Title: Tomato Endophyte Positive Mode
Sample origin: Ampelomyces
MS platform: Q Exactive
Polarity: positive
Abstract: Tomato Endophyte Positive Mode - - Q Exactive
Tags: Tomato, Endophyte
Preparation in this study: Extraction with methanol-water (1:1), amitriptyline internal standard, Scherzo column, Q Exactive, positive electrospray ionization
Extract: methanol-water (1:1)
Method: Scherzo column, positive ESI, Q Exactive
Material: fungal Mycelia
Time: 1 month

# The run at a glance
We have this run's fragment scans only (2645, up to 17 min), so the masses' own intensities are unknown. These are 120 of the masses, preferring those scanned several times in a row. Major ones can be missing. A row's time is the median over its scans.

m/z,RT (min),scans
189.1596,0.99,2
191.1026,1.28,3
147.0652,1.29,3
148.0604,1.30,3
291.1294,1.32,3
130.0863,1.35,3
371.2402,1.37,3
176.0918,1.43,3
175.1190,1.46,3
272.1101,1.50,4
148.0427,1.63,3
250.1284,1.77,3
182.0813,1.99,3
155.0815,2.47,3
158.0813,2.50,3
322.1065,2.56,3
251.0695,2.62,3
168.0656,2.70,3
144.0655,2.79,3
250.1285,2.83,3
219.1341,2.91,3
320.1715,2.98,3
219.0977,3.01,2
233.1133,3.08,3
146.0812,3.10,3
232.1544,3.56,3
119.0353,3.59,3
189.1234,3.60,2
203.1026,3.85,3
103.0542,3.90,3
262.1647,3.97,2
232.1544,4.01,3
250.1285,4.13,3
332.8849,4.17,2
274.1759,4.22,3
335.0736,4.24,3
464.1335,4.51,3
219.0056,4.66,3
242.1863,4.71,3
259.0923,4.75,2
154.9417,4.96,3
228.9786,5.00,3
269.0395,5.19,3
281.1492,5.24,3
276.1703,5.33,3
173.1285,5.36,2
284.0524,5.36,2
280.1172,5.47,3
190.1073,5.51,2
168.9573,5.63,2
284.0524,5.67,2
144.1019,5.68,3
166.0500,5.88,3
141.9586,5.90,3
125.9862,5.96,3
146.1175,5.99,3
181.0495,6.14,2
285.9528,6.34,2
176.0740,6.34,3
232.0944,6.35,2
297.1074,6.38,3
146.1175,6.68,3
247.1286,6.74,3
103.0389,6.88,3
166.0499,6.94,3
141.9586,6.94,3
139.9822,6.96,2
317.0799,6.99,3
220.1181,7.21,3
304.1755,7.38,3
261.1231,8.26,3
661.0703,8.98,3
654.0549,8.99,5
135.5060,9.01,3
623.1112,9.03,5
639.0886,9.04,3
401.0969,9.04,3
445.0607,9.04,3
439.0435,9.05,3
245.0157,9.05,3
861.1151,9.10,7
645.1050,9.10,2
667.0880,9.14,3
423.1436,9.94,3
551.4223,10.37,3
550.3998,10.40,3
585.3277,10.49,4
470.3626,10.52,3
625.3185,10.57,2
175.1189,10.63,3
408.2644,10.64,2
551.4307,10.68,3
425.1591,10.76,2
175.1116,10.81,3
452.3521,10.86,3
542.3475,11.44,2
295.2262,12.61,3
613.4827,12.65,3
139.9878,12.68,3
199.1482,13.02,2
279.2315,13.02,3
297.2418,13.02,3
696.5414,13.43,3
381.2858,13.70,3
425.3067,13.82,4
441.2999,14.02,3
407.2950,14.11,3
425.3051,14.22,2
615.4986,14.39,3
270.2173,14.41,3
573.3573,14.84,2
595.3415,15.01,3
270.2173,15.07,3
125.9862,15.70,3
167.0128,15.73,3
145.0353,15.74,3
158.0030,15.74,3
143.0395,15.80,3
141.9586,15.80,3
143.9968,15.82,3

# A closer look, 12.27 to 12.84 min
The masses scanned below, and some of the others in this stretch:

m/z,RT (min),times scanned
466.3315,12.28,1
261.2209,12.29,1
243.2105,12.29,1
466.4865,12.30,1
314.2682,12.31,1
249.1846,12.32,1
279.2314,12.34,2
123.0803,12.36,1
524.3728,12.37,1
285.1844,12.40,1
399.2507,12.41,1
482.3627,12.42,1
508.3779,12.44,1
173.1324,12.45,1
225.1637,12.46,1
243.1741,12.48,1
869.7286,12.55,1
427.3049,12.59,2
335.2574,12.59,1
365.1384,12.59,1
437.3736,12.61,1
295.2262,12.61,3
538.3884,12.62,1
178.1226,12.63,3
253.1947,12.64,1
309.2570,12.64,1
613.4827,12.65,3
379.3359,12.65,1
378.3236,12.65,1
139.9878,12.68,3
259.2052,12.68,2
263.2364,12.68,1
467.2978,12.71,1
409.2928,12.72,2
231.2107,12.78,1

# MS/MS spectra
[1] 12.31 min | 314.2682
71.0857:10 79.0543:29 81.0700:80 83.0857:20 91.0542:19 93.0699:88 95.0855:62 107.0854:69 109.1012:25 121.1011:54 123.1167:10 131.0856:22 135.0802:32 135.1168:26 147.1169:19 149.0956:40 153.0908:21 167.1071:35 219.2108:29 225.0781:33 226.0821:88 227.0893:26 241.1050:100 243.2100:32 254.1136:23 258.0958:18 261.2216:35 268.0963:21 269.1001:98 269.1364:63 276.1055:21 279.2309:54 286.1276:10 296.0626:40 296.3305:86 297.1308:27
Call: Tentative composition C18H36NO3+. This ion alone may not settle the call.
Annotated peaks: 71.0857: C5H11+; 79.0543: C6H7+; 81.0700: C6H9+; 83.0857: C6H11+; 91.0542: C7H7+; 93.0699: C7H9+; 95.0855: C7H11+; 107.0854: C8H11+; 109.1012: C8H13+; 121.1011: C9H13+; 123.1167: C9H15+ (C9H21NO3 lost); 131.0856: C10H11+; 135.0802: C9H11O+; 135.1168: C10H15+; 147.1169: C11H15+; 149.0956: C10H13O+; 153.0908: C9H13O2+; 167.1071: C10H15O2+; 219.2108: C16H27+; 243.2100: C18H27+; 261.2216: C18H29O+ (2 H2O + NH3 lost); 279.2309: C18H31O2+ (H2O + NH3 lost)

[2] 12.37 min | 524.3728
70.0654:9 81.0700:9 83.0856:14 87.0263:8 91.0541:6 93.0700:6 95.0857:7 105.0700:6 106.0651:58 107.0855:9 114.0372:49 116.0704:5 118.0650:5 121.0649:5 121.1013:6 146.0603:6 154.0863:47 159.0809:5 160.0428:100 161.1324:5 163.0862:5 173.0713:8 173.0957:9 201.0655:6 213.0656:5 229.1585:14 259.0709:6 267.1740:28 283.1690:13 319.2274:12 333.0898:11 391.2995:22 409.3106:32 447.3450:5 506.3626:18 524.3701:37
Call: Losses from the precursor: H2O to 506.3626. Fragments with one fitting formula: 161.1324 C12H17+, 154.0863 C8H12NO2+, 121.1013 C9H13+, 121.0649 C8H9O+, 118.0650 C8H8N+, 116.0704 C5H10NO2+, 107.0855 C8H11+, 106.0651 C7H8N+, 105.0700 C8H9+, 95.0857 C7H11+, 93.0700 C7H9+, 91.0541 C7H7+, 83.0856 C6H11+, 81.0700 C6H9+, 70.0654 C4H8N+. Ranked ion formulas (unconfirmed): C25H54N3O6S+ 0.09.

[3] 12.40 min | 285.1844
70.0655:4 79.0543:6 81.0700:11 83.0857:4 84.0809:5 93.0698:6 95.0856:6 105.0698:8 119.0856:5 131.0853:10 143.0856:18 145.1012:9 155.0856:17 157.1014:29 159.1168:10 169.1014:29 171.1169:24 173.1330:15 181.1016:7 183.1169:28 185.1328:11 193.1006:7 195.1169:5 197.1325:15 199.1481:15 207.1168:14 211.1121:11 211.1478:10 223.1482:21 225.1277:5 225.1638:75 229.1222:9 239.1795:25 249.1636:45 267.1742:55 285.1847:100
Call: The ion is C19H25O2+.
Annotated peaks: 79.0543: C6H7+; 81.0700: C6H9+; 83.0857: C6H11+; 93.0698: C7H9+ (C12H16O2 lost); 95.0856: C7H11+ (C12H14O2 lost); 105.0698: C8H9+ (C11H16O2 lost); 119.0856: C9H11+ (C10H14O2 lost); 131.0853: C10H11+ (C9H14O2 lost); 143.0856: C11H11+ (C8H14O2 lost); 145.1012: C11H13+ (C8H12O2 lost); 155.0856: C12H11+ (C7H14O2 lost); 157.1014: C12H13+ (C7H12O2 lost); 159.1168: C12H15+ (C7H10O2 lost); 169.1014: C13H13+ (C6H12O2 lost); 171.1169: C13H15+ (C6H10O2 lost); 173.1330: C13H17+ (C6H8O2 lost); 181.1016: C14H13+ (C5H12O2 lost); 183.1169: C14H15+ (C5H10O2 lost); 185.1328: C14H17+ (C5H8O2 lost); 195.1169: C15H15+ (C4H10O2 lost); 197.1325: C15H17+ (C4H8O2 lost); 199.1481: C15H19+ (C4H6O2 lost); 207.1168: C16H15+; 211.1121: C15H15O+ (C4H10O lost); 211.1478: C16H19+ (C3H6O2 lost); 223.1482: C17H19+ (C2H6O2 lost); 225.1277: C16H17O+ (C3H8O lost); 225.1638: C17H21+ (C2H4O2 lost); 229.1222: C15H17O2+ (C4H8 lost); 239.1795: C18H23+ (CH2O2 lost); 249.1636: C19H21+ (2 H2O lost); 267.1742: C19H23O+ (H2O lost); 285.1847: C19H25O2+ precursor

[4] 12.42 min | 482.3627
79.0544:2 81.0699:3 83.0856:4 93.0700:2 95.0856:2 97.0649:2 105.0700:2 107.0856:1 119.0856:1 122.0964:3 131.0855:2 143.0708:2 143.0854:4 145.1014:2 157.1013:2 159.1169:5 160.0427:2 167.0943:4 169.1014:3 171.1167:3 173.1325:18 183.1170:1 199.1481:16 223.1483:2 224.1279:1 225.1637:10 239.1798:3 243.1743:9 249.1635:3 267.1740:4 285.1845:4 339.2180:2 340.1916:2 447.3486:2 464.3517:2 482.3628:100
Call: Precursor ion composition C31H48NO3+; no structure assigned.
Annotated peaks: 79.0544: C6H7+; 81.0699: C6H9+; 83.0856: C6H11+; 93.0700: C7H9+; 95.0856: C7H11+; 97.0649: C6H9O+; 105.0700: C8H9+; 107.0856: C8H11+; 119.0856: C9H11+; 122.0964: C8H12N+; 131.0855: C10H11+; 143.0708: C7H11O3+; 143.0854: C11H11+; 145.1014: C11H13+; 157.1013: C12H13+; 159.1169: C12H15+; 167.0943: C9H13NO2+•; 169.1014: C13H13+; 171.1167: C13H15+; 173.1325: C13H17+; 183.1170: C14H15+; 199.1481: C15H19+; 223.1483: C17H19+; 224.1279: C12H18NO3+; 225.1637: C17H21+; 239.1798: C18H23+; 243.1743: C17H23O+; 249.1635: C19H21+; 267.1740: C19H23O+; 285.1845: C19H25O2+ (C12H23NO lost); 340.1916: C21H26NO3+ (C10H22 lost); 464.3517: C31H46NO2+ (H2O lost); 482.3628: C31H48NO3+ precursor

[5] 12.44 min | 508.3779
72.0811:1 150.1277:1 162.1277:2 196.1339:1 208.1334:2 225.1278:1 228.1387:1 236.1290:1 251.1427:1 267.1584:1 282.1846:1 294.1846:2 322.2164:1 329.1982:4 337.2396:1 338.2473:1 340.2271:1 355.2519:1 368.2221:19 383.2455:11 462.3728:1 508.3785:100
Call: Tentative composition C33H50NO3+.
Annotated peaks: 162.1277: C11H16N+; 208.1334: C12H18NO2+; 225.1278: C16H17O+; 282.1846: C19H24NO+; 294.1846: C20H24NO+; 322.2164: C22H28NO+ (C11H22O2 lost); 329.1982: C20H27NO3+•; 338.2473: C23H32NO+ (C10H18O2 lost); 368.2221: C23H30NO3+ (C10H20 lost); 383.2455: C24H33NO3+•; 462.3728: C32H48NO+ (CH2O2 lost); 508.3785: C33H50NO3+ precursor

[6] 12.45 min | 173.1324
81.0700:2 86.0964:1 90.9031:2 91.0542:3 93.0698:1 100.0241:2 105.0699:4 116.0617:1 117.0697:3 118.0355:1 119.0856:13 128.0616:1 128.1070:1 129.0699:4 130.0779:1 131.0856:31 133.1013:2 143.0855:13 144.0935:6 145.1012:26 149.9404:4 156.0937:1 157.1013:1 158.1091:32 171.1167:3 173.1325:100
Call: The ion is C13H17+.
Annotated peaks: 81.0700: C6H9+ (C7H8 lost); 91.0542: C7H7+ (C6H10 lost); 93.0698: C7H9+ (C6H8 lost); 105.0699: C8H9+ (C5H8 lost); 117.0697: C9H9+ (C4H8 lost); 119.0856: C9H11+ (C4H6 lost); 129.0699: C10H9+ (C3H8 lost); 131.0856: C10H11+ (C3H6 lost); 133.1013: C10H13+ (C3H4 lost); 143.0855: C11H11+ (C2H6 lost); 144.0935: C11H12+•; 145.1012: C11H13+ (C2H4 lost); 158.1091: C12H14+•; 173.1325: C13H17+ precursor

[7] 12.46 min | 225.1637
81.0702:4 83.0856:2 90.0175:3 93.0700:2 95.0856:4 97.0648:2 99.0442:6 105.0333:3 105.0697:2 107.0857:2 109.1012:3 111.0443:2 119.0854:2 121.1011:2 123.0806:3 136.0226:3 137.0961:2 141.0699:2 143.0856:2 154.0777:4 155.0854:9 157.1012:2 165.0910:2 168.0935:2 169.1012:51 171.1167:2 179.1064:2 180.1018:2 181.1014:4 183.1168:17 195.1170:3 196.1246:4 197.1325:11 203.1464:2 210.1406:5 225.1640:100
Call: The ion is C17H21+.
Annotated peaks: 81.0702: C6H9+ (C11H12 lost); 93.0700: C7H9+ (C10H12 lost); 95.0856: C7H11+ (C10H10 lost); 109.1012: C8H13+ (C9H8 lost); 121.1011: C9H13+ (C8H8 lost); 155.0854: C12H11+ (C5H10 lost); 157.1012: C12H13+ (C5H8 lost); 169.1012: C13H13+ (C4H8 lost); 171.1167: C13H15+ (C4H6 lost); 181.1014: C14H13+ (C3H8 lost); 183.1168: C14H15+ (C3H6 lost); 195.1170: C15H15+ (C2H6 lost); 197.1325: C15H17+ (C2H4 lost); 225.1640: C17H21+ precursor

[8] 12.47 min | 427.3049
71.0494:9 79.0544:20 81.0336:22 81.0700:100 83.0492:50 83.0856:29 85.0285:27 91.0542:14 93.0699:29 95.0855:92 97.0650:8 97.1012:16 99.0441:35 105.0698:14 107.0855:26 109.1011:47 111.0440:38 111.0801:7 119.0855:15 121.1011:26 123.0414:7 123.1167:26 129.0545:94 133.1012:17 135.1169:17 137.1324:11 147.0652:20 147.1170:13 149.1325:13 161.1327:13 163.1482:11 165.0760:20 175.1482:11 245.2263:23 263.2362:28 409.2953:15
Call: Ion C24H43O6+, likely [M+H]+ of C24H42O6; structure open. Likely class: Fatty Acyls.
Annotated peaks: 71.0494: C4H7O+; 79.0544: C6H7+; 81.0336: C5H5O+; 81.0700: C6H9+; 83.0492: C5H7O+; 83.0856: C6H11+; 85.0285: C4H5O2+; 91.0542: C7H7+; 93.0699: C7H9+; 95.0855: C7H11+; 97.0650: C6H9O+; 97.1012: C7H13+; 99.0441: C5H7O2+; 105.0698: C8H9+; 107.0855: C8H11+; 109.1011: C8H13+; 111.0440: C6H7O2+; 111.0801: C7H11O+; 119.0855: C9H11+; 121.1011: C9H13+; 123.1167: C9H15+; 129.0545: C6H9O3+; 133.1012: C10H13+; 135.1169: C10H15+; 137.1324: C10H17+; 147.0652: C6H11O4+; 147.1170: C11H15+; 149.1325: C11H17+; 161.1327: C12H17+; 163.1482: C12H19+; 165.0760: C6H13O5+; 175.1482: C13H19+; 245.2263: C18H29+ (C6H14O6 lost); 263.2362: C18H31O+ (C6H12O5 lost); 409.2953: C24H41O5+ (H2O lost)
Chance of each structure for C24H42O6 [M+H]+: CCCCCC=CCC=CCCCCCCCC(=O)OCC(O)C1OCC(O)C1O (0.20); CCCCCC=CCC=CCCCCCCCC(=O)OC(CO)C1OCC(O)C1O (0.04); CCCCCCC(O)CC=CCCCCCCCC(=O)OC1COC2C(O)COC12 (0.04); something else (0.72)

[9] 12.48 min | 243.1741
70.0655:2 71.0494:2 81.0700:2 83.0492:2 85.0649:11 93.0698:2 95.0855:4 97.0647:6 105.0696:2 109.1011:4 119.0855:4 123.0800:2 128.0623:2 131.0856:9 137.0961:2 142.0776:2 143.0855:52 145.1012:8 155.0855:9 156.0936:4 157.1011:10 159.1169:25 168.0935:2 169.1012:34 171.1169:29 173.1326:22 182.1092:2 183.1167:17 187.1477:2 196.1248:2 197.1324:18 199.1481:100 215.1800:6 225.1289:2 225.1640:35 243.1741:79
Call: The ion is C17H23O+.
Annotated peaks: 85.0649: C5H9O+ (C12H14 lost); 95.0855: C7H11+ (C10H12O lost); 97.0647: C6H9O+ (C11H14 lost); 119.0855: C9H11+ (C8H12O lost); 131.0856: C10H11+ (C7H12O lost); 143.0855: C11H11+ (C6H12O lost); 145.1012: C11H13+ (C6H10O lost); 155.0855: C12H11+ (C5H12O lost); 157.1011: C12H13+ (C5H10O lost); 159.1169: C12H15+ (C5H8O lost); 169.1012: C13H13+ (C4H10O lost); 171.1169: C13H15+ (C4H8O lost); 173.1326: C13H17+ (C4H6O lost); 183.1167: C14H15+ (C3H8O lost); 197.1324: C15H17+ (C2H6O lost); 199.1481: C15H19+ (C2H4O lost); 215.1800: C16H23+ (CO lost); 225.1640: C17H21+ (H2O lost); 243.1741: C17H23O+ precursor

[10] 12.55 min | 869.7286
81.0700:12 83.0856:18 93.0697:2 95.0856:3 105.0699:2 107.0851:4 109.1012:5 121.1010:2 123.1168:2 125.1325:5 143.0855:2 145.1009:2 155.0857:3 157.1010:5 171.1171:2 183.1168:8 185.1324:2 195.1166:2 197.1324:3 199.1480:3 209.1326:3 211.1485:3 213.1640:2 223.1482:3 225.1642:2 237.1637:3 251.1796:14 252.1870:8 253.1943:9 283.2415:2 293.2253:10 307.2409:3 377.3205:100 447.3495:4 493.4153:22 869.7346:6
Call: Fragments with one fitting formula: 125.1325 C9H17+, 109.1012 C8H13+, 83.0856 C6H11+, 81.0700 C6H9+.

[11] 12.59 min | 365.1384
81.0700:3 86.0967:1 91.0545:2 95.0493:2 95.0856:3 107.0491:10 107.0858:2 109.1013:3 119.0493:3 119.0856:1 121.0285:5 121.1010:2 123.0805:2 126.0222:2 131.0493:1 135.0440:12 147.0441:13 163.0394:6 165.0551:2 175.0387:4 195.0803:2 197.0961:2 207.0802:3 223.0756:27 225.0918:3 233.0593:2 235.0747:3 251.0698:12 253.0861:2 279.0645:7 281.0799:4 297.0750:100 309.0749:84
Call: Ion C22H21O5+, likely [M+H]+ of C22H20O5; structure open.
Annotated peaks: 107.0491: C7H7O+; 121.0285: C7H5O2+; 135.0440: C8H7O2+; 147.0441: C9H7O2+; 163.0394: C9H7O3+; 175.0387: C10H7O3+ (C12H14O2 lost); 223.0756: C15H11O2+ (C7H10O3 lost); 251.0698: C16H11O3+ (C6H10O2 lost); 279.0645: C17H11O4+ (C5H10O lost); 297.0750: C17H13O5+ (C5H8 lost); 309.0749: C18H13O5+ (C4H8 lost)

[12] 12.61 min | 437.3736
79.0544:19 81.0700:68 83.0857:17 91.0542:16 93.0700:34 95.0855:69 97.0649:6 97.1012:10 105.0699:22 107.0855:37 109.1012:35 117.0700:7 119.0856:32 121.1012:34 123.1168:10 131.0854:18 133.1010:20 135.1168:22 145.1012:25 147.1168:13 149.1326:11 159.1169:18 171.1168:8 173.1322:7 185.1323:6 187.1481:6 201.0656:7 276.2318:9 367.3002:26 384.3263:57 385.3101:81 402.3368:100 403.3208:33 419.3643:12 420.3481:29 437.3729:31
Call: Ion C26H49N2O3+; neutral C26H48N2O3, RDBE 4; structure open.
Annotated peaks: 79.0544: C6H7+; 81.0700: C6H9+; 83.0857: C6H11+; 91.0542: C7H7+; 93.0700: C7H9+; 95.0855: C7H11+; 97.0649: C6H9O+; 97.1012: C7H13+; 105.0699: C8H9+; 107.0855: C8H11+; 109.1012: C8H13+; 117.0700: C9H9+; 119.0856: C9H11+; 121.1012: C9H13+; 123.1168: C9H15+; 131.0854: C10H11+; 133.1010: C10H13+; 135.1168: C10H15+; 145.1012: C11H13+; 147.1168: C11H15+; 149.1326: C11H17+; 159.1169: C12H15+; 171.1168: C13H15+; 173.1322: C13H17+; 185.1323: C14H17+; 187.1481: C14H19+; 276.2318: C18H30NO+ (C8H19NO2 lost); 384.3263: C26H42NO+ (2 H2O + NH3 lost); 402.3368: C26H44NO2+ (H2O + NH3 lost); 419.3643: C26H47N2O2+ (H2O lost); 420.3481: C26H46NO3+ (NH3 lost); 437.3729: C26H49N2O3+ precursor

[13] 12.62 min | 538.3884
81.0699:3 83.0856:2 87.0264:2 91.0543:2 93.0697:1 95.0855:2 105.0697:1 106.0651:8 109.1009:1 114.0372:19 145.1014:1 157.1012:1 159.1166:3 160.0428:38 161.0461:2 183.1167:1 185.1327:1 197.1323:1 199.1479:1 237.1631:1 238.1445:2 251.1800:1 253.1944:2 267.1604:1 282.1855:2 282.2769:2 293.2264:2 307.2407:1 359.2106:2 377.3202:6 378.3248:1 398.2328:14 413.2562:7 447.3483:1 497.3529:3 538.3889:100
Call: Fragments with one fitting formula: 159.1166 C12H15+, 106.0651 C7H8N+, 83.0856 C6H11+, 81.0699 C6H9+.

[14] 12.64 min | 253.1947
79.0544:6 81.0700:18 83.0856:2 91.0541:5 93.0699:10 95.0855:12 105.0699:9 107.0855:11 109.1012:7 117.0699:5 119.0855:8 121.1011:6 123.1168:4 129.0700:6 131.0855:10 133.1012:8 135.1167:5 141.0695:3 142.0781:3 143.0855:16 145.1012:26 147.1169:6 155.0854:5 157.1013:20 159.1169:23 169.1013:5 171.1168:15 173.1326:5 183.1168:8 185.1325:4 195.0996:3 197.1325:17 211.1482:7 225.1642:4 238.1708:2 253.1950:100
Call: The ion is C19H25+.
Annotated peaks: 79.0544: C6H7+ (C13H18 lost); 81.0700: C6H9+ (C13H16 lost); 83.0856: C6H11+ (C13H14 lost); 91.0541: C7H7+ (C12H18 lost); 93.0699: C7H9+ (C12H16 lost); 95.0855: C7H11+ (C12H14 lost); 105.0699: C8H9+ (C11H16 lost); 107.0855: C8H11+ (C11H14 lost); 109.1012: C8H13+ (C11H12 lost); 117.0699: C9H9+ (C10H16 lost); 119.0855: C9H11+ (C10H14 lost); 121.1011: C9H13+ (C10H12 lost); 123.1168: C9H15+ (C10H10 lost); 129.0700: C10H9+ (C9H16 lost); 131.0855: C10H11+ (C9H14 lost); 133.1012: C10H13+ (C9H12 lost); 135.1167: C10H15+ (C9H10 lost); 141.0695: C11H9+ (C8H16 lost); 142.0781: C11H10+•; 143.0855: C11H11+ (C8H14 lost); 145.1012: C11H13+ (C8H12 lost); 147.1169: C11H15+ (C8H10 lost); 155.0854: C12H11+ (C7H14 lost); 157.1013: C12H13+ (C7H12 lost); 159.1169: C12H15+ (C7H10 lost); 169.1013: C13H13+ (C6H12 lost); 171.1168: C13H15+ (C6H10 lost); 173.1326: C13H17+ (C6H8 lost); 183.1168: C14H15+ (C5H10 lost); 185.1325: C14H17+ (C5H8 lost); 197.1325: C15H17+ (C4H8 lost); 211.1482: C16H19+ (C3H6 lost); 225.1642: C17H21+ (C2H4 lost); 253.1950: C19H25+ precursor

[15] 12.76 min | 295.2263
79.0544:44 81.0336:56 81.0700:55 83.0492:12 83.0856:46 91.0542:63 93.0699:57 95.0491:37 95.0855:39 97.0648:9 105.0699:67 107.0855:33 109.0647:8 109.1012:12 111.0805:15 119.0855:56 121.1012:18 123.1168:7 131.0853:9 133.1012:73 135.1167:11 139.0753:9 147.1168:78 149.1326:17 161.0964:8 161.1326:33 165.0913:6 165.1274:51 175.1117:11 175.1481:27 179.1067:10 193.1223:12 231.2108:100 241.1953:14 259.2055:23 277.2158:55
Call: Ion C18H31O3+, likely [M+H]+ of C18H30O3; structure open.
Annotated peaks: 79.0544: C6H7+; 81.0336: C5H5O+; 81.0700: C6H9+; 83.0492: C5H7O+; 83.0856: C6H11+; 91.0542: C7H7+; 93.0699: C7H9+; 95.0491: C6H7O+; 95.0855: C7H11+; 97.0648: C6H9O+ (C12H22O2 lost); 105.0699: C8H9+ (C10H22O3 lost); 107.0855: C8H11+ (C10H20O3 lost); 109.0647: C7H9O+ (C11H22O2 lost); 109.1012: C8H13+ (C10H18O3 lost); 111.0805: C7H11O+ (C11H20O2 lost); 119.0855: C9H11+ (C9H20O3 lost); 121.1012: C9H13+ (C9H18O3 lost); 123.1168: C9H15+ (C9H16O3 lost); 131.0853: C10H11+; 133.1012: C10H13+ (C8H18O3 lost); 135.1167: C10H15+ (C8H16O3 lost); 139.0753: C8H11O2+ (C10H20O lost); 147.1168: C11H15+ (C7H16O3 lost); 149.1326: C11H17+ (C7H14O3 lost); 161.0964: C11H13O+; 161.1326: C12H17+ (C6H14O3 lost); 165.0913: C10H13O2+ (C8H18O lost); 165.1274: C11H17O+ (C7H14O2 lost); 175.1481: C13H19+ (C5H12O3 lost); 179.1067: C11H15O2+ (C7H16O lost); 193.1223: C12H17O2+ (C6H14O lost); 231.2108: C17H27+ (CH2O2 + H2O lost); 241.1953: C18H25+ (3 H2O lost); 259.2055: C18H27O+ (2 H2O lost); 277.2158: C18H29O2+ (H2O lost)

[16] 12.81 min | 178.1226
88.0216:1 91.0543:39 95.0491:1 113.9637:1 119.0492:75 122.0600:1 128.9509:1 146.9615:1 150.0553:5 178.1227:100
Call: The ion is C11H16NO+.
Annotated peaks: 91.0543: C7H7+ (C4H9NO lost); 119.0492: C8H7O+ (C3H9N lost); 178.1227: C11H16NO+ precursor
Chance of each structure for C11H16NO [M]+: [(E)-2-(4-hydroxyphenyl)ethenyl]-trimethylazanium, C[N+](C)(C)C=Cc1ccc(O)cc1 (0.12); trimethyl(phenacyl)azanium, C[N+](C)(C)CC(=O)c1ccccc1 (0.10); trimethyl-(4-methylbenzoyl)azanium, Cc1ccc(C(=O)[N+](C)(C)C)cc1 (0.06); (2-formylphenyl)methyl-trimethylazanium, C[N+](C)(C)Cc1ccccc1C=O (0.05); something else (0.67)

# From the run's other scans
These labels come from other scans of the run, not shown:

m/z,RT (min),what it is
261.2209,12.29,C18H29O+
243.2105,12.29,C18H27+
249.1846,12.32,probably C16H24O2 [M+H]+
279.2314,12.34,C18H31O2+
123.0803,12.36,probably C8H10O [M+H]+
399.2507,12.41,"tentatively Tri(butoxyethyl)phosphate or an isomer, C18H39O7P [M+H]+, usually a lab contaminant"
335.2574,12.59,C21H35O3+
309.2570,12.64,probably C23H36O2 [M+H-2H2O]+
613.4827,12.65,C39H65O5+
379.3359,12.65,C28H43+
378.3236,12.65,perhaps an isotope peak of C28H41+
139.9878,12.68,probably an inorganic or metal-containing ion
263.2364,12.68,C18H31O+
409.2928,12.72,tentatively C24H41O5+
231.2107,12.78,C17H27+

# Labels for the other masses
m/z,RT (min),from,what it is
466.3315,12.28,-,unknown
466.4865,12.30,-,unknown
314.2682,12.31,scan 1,tentatively C18H36NO3+
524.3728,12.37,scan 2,unknown
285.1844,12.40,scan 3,C19H25O2+
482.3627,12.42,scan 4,C31H48NO3+
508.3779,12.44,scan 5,tentatively C33H50NO3+
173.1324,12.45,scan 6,C13H17+
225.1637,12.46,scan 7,C17H21+
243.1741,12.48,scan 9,C17H23O+
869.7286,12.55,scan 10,unknown
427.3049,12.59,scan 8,probably C24H42O6 [M+H]+
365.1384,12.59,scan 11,probably C22H20O5 [M+H]+
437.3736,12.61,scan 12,C26H49N2O3+
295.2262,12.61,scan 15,probably C18H30O3 [M+H]+
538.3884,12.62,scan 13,unknown
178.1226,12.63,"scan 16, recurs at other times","C11H16NO+ (perhaps background, or a peak's tail)"
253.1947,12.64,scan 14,C19H25+
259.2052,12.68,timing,probably [M+H-2H2O]+ of the molecule that gives 295.2262 (C18H30O3)
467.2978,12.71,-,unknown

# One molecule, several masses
- At 12.61 min, 2 masses probably come from one molecule, C18H30O3: 295.2262 [M+H]+ and 259.2052 [M+H-2H2O]+.